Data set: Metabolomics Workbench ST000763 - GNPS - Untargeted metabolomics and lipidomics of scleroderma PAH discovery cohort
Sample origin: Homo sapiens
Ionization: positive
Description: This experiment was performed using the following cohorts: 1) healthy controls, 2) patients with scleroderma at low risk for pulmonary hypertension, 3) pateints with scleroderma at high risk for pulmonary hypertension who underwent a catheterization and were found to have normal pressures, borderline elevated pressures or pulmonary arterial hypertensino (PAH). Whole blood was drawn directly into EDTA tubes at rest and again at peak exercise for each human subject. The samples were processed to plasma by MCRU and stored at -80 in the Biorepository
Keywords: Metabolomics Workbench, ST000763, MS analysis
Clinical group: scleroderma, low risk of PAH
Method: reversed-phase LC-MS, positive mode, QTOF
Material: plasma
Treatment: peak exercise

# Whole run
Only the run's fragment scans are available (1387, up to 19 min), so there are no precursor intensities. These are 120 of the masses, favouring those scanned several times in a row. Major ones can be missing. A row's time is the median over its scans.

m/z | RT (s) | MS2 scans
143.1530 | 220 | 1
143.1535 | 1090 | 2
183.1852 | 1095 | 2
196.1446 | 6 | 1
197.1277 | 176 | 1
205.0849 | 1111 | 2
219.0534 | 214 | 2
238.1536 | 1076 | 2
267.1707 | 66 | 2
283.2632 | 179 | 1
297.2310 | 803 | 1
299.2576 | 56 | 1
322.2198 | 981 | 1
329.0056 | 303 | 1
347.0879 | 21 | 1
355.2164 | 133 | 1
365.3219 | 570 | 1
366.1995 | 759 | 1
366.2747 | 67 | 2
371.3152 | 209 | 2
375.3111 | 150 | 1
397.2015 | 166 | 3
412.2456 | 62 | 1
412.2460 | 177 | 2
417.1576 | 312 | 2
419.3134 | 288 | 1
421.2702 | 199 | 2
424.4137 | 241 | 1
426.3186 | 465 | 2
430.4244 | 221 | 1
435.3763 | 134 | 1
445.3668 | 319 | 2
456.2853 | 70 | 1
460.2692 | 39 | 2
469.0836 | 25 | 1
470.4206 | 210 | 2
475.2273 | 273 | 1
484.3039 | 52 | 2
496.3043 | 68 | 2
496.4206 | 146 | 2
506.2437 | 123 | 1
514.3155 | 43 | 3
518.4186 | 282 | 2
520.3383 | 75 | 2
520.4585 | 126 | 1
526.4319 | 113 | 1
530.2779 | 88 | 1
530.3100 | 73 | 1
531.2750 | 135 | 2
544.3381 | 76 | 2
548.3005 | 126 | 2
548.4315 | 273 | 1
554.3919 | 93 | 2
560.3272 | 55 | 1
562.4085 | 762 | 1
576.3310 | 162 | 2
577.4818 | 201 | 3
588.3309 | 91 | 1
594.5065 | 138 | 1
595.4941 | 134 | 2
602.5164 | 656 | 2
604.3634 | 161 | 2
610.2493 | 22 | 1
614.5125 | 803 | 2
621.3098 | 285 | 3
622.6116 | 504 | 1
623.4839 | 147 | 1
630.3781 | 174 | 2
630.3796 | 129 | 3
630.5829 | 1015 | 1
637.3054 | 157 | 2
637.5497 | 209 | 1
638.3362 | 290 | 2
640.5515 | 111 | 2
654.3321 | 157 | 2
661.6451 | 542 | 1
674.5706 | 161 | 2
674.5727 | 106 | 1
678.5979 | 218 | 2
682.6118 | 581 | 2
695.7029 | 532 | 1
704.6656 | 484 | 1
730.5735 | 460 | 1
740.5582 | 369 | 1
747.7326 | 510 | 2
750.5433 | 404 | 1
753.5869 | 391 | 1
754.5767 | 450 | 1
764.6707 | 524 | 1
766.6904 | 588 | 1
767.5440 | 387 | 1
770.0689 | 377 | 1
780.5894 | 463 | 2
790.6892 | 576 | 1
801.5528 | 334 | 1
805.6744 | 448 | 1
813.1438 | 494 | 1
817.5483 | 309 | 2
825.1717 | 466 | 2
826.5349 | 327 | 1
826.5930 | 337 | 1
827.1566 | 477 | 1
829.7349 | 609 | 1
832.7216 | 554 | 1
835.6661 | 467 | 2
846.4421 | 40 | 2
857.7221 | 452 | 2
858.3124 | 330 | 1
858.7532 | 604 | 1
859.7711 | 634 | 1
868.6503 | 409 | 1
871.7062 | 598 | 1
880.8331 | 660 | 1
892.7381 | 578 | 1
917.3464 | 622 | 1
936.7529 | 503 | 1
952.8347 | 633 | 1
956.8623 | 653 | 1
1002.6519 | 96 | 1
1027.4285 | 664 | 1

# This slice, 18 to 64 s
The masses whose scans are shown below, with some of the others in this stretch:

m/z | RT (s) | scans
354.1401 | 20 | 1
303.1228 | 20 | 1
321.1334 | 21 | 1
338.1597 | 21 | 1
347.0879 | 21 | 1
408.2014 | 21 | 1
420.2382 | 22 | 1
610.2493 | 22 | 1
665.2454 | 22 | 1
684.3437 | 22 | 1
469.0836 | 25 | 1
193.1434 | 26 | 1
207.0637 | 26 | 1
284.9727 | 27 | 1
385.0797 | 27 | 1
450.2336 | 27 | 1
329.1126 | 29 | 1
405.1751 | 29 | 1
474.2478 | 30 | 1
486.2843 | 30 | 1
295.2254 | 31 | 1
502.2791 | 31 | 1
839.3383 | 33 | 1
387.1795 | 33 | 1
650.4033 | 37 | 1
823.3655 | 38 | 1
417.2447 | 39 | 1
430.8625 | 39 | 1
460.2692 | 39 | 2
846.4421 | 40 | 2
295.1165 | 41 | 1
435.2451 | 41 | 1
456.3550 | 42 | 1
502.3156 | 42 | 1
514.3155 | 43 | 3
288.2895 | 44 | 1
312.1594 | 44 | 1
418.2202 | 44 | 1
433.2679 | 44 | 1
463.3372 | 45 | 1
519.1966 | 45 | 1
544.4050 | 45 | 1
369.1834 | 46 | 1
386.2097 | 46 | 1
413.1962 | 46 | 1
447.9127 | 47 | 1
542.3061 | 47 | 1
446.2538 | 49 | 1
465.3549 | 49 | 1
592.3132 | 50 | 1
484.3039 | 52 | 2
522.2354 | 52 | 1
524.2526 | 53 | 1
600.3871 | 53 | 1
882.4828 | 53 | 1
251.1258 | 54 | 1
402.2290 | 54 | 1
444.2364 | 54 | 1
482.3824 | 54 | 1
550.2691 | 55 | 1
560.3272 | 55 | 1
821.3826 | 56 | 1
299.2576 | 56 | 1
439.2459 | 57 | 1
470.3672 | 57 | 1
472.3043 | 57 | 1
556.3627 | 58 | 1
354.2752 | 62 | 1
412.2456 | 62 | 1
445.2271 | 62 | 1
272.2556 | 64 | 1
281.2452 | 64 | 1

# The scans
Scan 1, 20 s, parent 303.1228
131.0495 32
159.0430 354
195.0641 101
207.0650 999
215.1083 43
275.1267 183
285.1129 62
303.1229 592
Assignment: Ion formula C17H19O5+; adduct and structure open. Estimated probability 1.00.
Annotated peaks: 195.0641: C10H11O4+; 207.0650: C11H11O4+; 215.1083: C14H15O2+; 275.1267: C16H19O4+; 285.1129: C17H17O4+; 303.1229: C17H19O5+ precursor

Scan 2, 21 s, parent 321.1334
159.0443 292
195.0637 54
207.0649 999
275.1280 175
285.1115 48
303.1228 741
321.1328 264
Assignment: [M+H]+ of mycophenolic acid (C17H20O6); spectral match. COc1c(C)c2c(c(O)c1CC=C(C)CCC(=O)O)C(=O)OC2.
Annotated peaks: 159.0443: C10H7O2+; 207.0649: C11H11O4+ from *Cc1c(O)c2c(c(C)c1OC)COC2=O; 275.1280: C16H19O4+; 285.1115: C17H17O4+; 303.1228: C17H19O5+; 321.1328: C17H21O6+ precursor

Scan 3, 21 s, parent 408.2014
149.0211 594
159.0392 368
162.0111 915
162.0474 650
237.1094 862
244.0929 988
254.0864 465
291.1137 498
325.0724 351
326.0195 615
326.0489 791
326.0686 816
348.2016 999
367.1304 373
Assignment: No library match. No formula scored well.

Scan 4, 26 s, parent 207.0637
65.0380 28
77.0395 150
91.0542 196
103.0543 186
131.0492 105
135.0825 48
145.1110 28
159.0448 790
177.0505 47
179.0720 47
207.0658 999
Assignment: Ion formula C11H11O4+; adduct and structure open. Estimated probability 1.00.
Annotated peaks: 77.0395: C6H5+; 91.0542: C7H7+; 103.0543: C8H7+; 131.0492: C9H7O+; 159.0448: C10H7O2+; 207.0658: C11H11O4+ precursor

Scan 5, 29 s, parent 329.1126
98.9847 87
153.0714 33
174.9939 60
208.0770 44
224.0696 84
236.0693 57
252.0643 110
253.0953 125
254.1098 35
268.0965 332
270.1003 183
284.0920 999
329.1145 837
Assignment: Ion formula C17H17N2O5+; adduct and structure open. Estimated probability 0.98.
Annotated peaks: 208.0770: C14H10NO+; 224.0696: C14H10NO2+; 236.0693: C15H10NO2+; 252.0643: C15H10NO3+; 268.0965: C16H14NO3+; 270.1003: C15H14N2O3+•; 284.0920: C16H14NO4+; 329.1145: C17H17N2O5+ precursor

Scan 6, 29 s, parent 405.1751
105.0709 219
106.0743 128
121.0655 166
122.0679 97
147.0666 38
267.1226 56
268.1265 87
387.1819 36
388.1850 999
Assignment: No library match. No formula scored well. Low-mass fragments fit 121.0655 C8H9O+, 105.0709 C8H9+.

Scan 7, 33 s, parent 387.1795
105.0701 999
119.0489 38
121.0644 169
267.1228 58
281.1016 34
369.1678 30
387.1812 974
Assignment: Ion formula C22H27O6+; adduct and structure open. Estimated probability 0.99.
Annotated peaks: 105.0701: C8H9+; 121.0644: C8H9O+; 267.1228: C14H19O5+; 387.1812: C22H27O6+ precursor

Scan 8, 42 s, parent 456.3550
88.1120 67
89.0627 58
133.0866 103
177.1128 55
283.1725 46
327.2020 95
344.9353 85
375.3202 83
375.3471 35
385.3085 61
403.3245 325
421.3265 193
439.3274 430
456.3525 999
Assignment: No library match. No formula scored well. Precursor loses NH3 to 439.3274. Low-mass fragments fit 133.0866 C6H13O3+, 88.1120 C5H14N+.

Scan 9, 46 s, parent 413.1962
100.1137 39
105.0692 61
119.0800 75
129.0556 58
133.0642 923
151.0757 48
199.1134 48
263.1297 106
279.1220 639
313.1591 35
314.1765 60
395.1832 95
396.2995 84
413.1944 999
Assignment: Likely formula C24H28O6 ([M+H]+, ion C24H29O6+). Estimated probability 0.87.
Annotated peaks: 105.0692: C8H9+; 129.0556: C6H9O3+; 133.0642: C9H9O+; 151.0757: C9H11O2+; 263.1297: C15H19O4+; 279.1220: C15H19O5+; 395.1832: C24H27O5+; 413.1944: C24H29O6+ precursor

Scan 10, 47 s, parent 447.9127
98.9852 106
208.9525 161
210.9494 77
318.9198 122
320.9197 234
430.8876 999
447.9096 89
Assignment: Reads as inorganic or metal-containing ion. Estimated probability 0.80.

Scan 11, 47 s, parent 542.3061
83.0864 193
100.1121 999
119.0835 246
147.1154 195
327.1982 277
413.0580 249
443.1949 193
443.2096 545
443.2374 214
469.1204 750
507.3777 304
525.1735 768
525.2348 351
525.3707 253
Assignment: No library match. No formula scored well. Low-mass fragments fit 100.1121 C6H14N+, 83.0864 C6H11+.

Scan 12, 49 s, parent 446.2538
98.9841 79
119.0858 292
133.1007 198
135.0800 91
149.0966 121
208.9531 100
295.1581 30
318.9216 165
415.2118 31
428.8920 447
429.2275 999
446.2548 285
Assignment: Best ion formula, uncertain: C25H36NO6+. Another ion of the same compound would help confirm this. Estimated probability 0.65.
Annotated peaks: 119.0858: C9H11+; 133.1007: C10H13+; 135.0800: C9H11O+; 149.0966: C10H13O+; 429.2275: C25H33O6+; 446.2548: C25H36NO6+ precursor

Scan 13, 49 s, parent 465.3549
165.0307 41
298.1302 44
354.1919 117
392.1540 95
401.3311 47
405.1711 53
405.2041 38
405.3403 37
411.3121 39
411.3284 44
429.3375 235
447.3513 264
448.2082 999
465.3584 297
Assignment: Best ion formula, uncertain: C28H49O5+. A better scan would help confirm this.

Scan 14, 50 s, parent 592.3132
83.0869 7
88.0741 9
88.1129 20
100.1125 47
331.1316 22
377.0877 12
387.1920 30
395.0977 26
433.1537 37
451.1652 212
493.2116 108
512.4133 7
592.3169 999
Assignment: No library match. No formula scored well. Low-mass fragments fit 100.1125 C6H14N+, 88.1129 C5H14N+.

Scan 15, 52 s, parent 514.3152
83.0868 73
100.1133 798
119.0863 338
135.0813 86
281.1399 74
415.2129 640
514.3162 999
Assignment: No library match. Tentative formulas, best first: C30H44NO6+, score 0.27. Low-mass fragments fit 135.0813 C9H11O+, 119.0863 C9H11+, 100.1133 C6H14N+.

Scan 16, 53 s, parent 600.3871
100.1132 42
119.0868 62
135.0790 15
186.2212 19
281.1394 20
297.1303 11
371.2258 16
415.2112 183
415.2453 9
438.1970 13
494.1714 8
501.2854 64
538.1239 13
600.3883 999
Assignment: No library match. Tentative formulas, best first: C33H55NNaO7+, score 0.19. Low-mass fragments fit 119.0868 C9H11+, 100.1132 C6H14N+.

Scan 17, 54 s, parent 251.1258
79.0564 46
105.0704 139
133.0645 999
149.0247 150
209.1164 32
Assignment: Likely formula C14H18O4 ([M+H]+, ion C14H19O4+). Estimated probability 0.81. Class: Benzene and substituted derivatives.
Annotated peaks: 105.0704: C8H9+; 133.0645: C9H9O+

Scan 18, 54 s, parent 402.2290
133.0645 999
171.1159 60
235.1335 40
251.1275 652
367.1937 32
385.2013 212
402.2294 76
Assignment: Best ion formula, uncertain: C23H32NO5+. Estimated probability 0.67.
Annotated peaks: 133.0645: C9H9O+; 171.1159: C13H15+; 251.1275: C14H19O4+; 385.2013: C23H29O5+; 402.2294: C23H32NO5+ precursor

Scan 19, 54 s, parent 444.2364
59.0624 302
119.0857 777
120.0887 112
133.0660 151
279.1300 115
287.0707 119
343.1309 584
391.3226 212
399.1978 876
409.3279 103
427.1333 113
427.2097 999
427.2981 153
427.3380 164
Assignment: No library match. Tentative formulas, best first: C20H34N3O8+, score 0.15. Precursor loses NH3 to 427.2097. Low-mass fragments fit 119.0857 C9H11+.

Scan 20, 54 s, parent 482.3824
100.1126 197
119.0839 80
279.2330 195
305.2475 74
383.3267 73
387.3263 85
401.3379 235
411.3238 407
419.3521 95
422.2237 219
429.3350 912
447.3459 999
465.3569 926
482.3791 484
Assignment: Best ion formula, uncertain: C28H52NO5+. Another ion of the same compound would help confirm this. Estimated probability 0.78.
Annotated peaks: 279.2330: C18H31O2+; 305.2475: C20H33O2+; 387.3263: C26H43O2+; 411.3238: C28H43O2+; 419.3521: C27H47O3+; 429.3350: C28H45O3+; 447.3459: C28H47O4+; 465.3569: C28H49O5+; 482.3791: C28H52NO5+ precursor

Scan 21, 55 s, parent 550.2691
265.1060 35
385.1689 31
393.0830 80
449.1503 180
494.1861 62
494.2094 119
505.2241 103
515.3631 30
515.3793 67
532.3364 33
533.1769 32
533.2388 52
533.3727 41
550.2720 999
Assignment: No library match. No formula scored well. Precursor loses C4H8 to 494.2094.

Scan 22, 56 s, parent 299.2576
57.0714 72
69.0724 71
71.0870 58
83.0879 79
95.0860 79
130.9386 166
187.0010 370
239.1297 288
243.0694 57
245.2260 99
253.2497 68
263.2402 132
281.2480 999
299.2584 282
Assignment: Ion formula C18H35O3+; adduct and structure open. A better scan would help confirm this. Estimated probability 0.98.
Annotated peaks: 95.0860: C7H11+; 245.2260: C18H29+; 281.2480: C18H33O2+; 299.2584: C18H35O3+ precursor
Candidates for C18H34O3 [M+H]+, with the chance of each: FA 18:1+1O, CCCCCCCCC1OC1CCCCCCCC(=O)O (0.25); 10-Oxooctadecanoic acid, CCCCCCCCC(=O)CCCCCCCCC(=O)O (0.16); 4-Oxooctadecanoic acid, CCCCCCCCCCCCCCC(=O)CCC(=O)O (0.03); not listed (0.56)

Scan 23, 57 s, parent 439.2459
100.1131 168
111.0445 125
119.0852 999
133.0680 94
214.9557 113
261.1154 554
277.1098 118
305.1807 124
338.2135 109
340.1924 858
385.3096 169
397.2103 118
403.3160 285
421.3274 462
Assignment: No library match. No formula scored well. Low-mass fragments fit 119.0852 C9H11+, 100.1131 C6H14N+.

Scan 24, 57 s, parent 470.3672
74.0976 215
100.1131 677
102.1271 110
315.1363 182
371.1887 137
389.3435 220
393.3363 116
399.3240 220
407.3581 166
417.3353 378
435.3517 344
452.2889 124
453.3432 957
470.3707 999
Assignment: Best ion formula, uncertain: C23H52NO8+. A better scan would help confirm this. Estimated probability 0.86.
Annotated peaks: 453.3432: C23H49O8+; 470.3707: C23H52NO8+ precursor

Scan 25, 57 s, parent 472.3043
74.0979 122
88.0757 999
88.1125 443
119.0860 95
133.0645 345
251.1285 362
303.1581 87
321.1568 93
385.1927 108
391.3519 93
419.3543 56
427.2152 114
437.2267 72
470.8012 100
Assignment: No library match. Tentative formulas, best first: C28H42NO5+, score 0.30. Low-mass fragments fit 119.0860 C9H11+, 88.1125 C5H14N+, 88.0757 C4H10NO+.

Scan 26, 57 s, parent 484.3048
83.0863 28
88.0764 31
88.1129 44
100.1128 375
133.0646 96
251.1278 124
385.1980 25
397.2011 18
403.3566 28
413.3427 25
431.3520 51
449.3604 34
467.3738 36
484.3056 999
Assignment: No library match. Tentative formulas, best first: C29H42NO5+, score 0.29; C22H47NO8P+, score 0.19. Low-mass fragments fit 100.1128 C6H14N+, 88.1129 C5H14N+, 88.0764 C4H10NO+, 83.0863 C6H11+.

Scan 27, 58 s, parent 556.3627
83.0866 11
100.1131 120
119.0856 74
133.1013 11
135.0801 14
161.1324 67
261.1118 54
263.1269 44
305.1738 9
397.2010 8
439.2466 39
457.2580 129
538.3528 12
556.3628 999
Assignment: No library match. Tentative formulas, best first: C33H50NO6+, score 0.61; C26H55NO9P+, score 0.36. If C33H50NO6+: assigned ions: 538.3528 C33H48NO5+, 457.2580 C27H37O6+, 439.2466 C27H35O5+, 397.2010 C24H29O5+, 305.1738 C18H25O4+, 263.1269 C15H19O4+, 261.1118 C15H17O4+, 161.1324 C12H17+, 135.0801 C9H11O+, 133.1013 C10H13+, 119.0856 C9H11+, 100.1131 C6H14N+, 83.0866 C6H11+.

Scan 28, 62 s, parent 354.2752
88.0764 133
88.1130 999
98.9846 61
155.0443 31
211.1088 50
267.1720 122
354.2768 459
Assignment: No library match. Tentative formulas, best first: C19H36N3O3+, score 0.65. The first would be C19H35N3O3 as [M+H]+. If C19H36N3O3+: peaks explained: 267.1720 C14H23N2O3+, 211.1088 C10H15N2O3+, 88.1130 C5H14N+, 88.0764 C4H10NO+.

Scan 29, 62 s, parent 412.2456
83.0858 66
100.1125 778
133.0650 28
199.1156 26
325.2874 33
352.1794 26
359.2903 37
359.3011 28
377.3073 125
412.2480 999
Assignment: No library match. No formula scored well. Low-mass fragments fit 100.1125 C6H14N+, 83.0858 C6H11+.

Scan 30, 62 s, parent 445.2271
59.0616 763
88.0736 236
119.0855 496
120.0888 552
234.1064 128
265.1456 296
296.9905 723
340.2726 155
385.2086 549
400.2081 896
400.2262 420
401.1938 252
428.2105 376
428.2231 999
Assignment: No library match. No formula scored well. Precursor loses CH3NO to 400.2081, C2H4O2 to 385.2086. Low-mass fragments fit 119.0855 C9H11+.

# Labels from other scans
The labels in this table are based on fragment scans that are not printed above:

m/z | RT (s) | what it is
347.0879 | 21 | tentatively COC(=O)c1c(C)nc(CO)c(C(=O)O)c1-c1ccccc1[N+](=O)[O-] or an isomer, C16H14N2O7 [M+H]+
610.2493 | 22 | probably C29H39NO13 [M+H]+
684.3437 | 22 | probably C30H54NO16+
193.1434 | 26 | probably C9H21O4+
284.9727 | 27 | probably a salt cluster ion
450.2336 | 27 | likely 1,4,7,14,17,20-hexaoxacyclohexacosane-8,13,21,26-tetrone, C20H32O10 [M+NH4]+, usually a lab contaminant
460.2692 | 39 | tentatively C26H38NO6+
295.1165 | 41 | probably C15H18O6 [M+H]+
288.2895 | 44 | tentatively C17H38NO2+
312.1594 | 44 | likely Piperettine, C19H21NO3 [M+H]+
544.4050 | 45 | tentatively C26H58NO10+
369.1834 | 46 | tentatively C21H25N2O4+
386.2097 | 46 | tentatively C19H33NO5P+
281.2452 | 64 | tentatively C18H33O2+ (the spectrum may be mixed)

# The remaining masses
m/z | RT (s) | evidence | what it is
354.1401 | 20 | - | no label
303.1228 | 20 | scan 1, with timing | probably [M+H-H2O]+ of the molecule that gives 321.1334 (putatively mycophenolic acid)
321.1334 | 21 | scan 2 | putatively mycophenolic acid, C17H20O6 [M+H]+
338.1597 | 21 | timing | probably [M+NH4]+ of the molecule that gives 321.1334 (putatively mycophenolic acid)
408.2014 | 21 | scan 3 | no label
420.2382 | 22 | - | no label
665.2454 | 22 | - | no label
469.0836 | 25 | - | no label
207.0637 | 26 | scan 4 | C11H11O4+
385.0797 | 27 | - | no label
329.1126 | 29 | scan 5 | C17H17N2O5+
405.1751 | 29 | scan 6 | no label
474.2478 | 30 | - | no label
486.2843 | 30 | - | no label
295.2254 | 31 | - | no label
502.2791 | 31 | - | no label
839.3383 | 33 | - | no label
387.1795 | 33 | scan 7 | C22H27O6+
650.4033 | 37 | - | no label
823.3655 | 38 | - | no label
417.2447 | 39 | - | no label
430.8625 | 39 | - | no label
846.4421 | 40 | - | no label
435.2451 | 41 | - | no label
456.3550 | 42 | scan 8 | no label
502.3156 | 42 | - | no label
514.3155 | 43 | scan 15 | no label
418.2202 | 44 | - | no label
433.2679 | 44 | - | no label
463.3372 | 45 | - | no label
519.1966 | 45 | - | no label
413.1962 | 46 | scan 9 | probably C24H28O6 [M+H]+
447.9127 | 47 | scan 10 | probably an inorganic or metal-containing ion
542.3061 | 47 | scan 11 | no label
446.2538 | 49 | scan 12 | tentatively C25H36NO6+
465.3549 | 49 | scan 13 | tentatively C28H49O5+
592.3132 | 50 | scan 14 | no label
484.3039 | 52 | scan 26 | no label
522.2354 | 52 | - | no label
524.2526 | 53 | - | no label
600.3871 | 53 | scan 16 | no label
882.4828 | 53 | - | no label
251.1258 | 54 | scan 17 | probably C14H18O4 [M+H]+
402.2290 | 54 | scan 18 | tentatively C23H32NO5+
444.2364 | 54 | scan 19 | no label
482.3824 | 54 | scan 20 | tentatively C28H52NO5+
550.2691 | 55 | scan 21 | no label
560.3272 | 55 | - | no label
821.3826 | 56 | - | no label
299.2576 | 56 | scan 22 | probably C18H35O3+
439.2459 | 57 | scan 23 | no label
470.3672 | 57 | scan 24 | tentatively C23H52NO8+
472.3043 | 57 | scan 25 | no label
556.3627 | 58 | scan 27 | no label
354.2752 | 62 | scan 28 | no label
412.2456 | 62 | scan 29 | no label
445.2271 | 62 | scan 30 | no label
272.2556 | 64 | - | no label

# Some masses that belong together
- At 21 s, 3 masses probably come from one molecule, putatively mycophenolic acid (C17H20O6): 321.1334 [M+H]+, 338.1597 [M+NH4]+ and 303.1228 [M+H-H2O]+.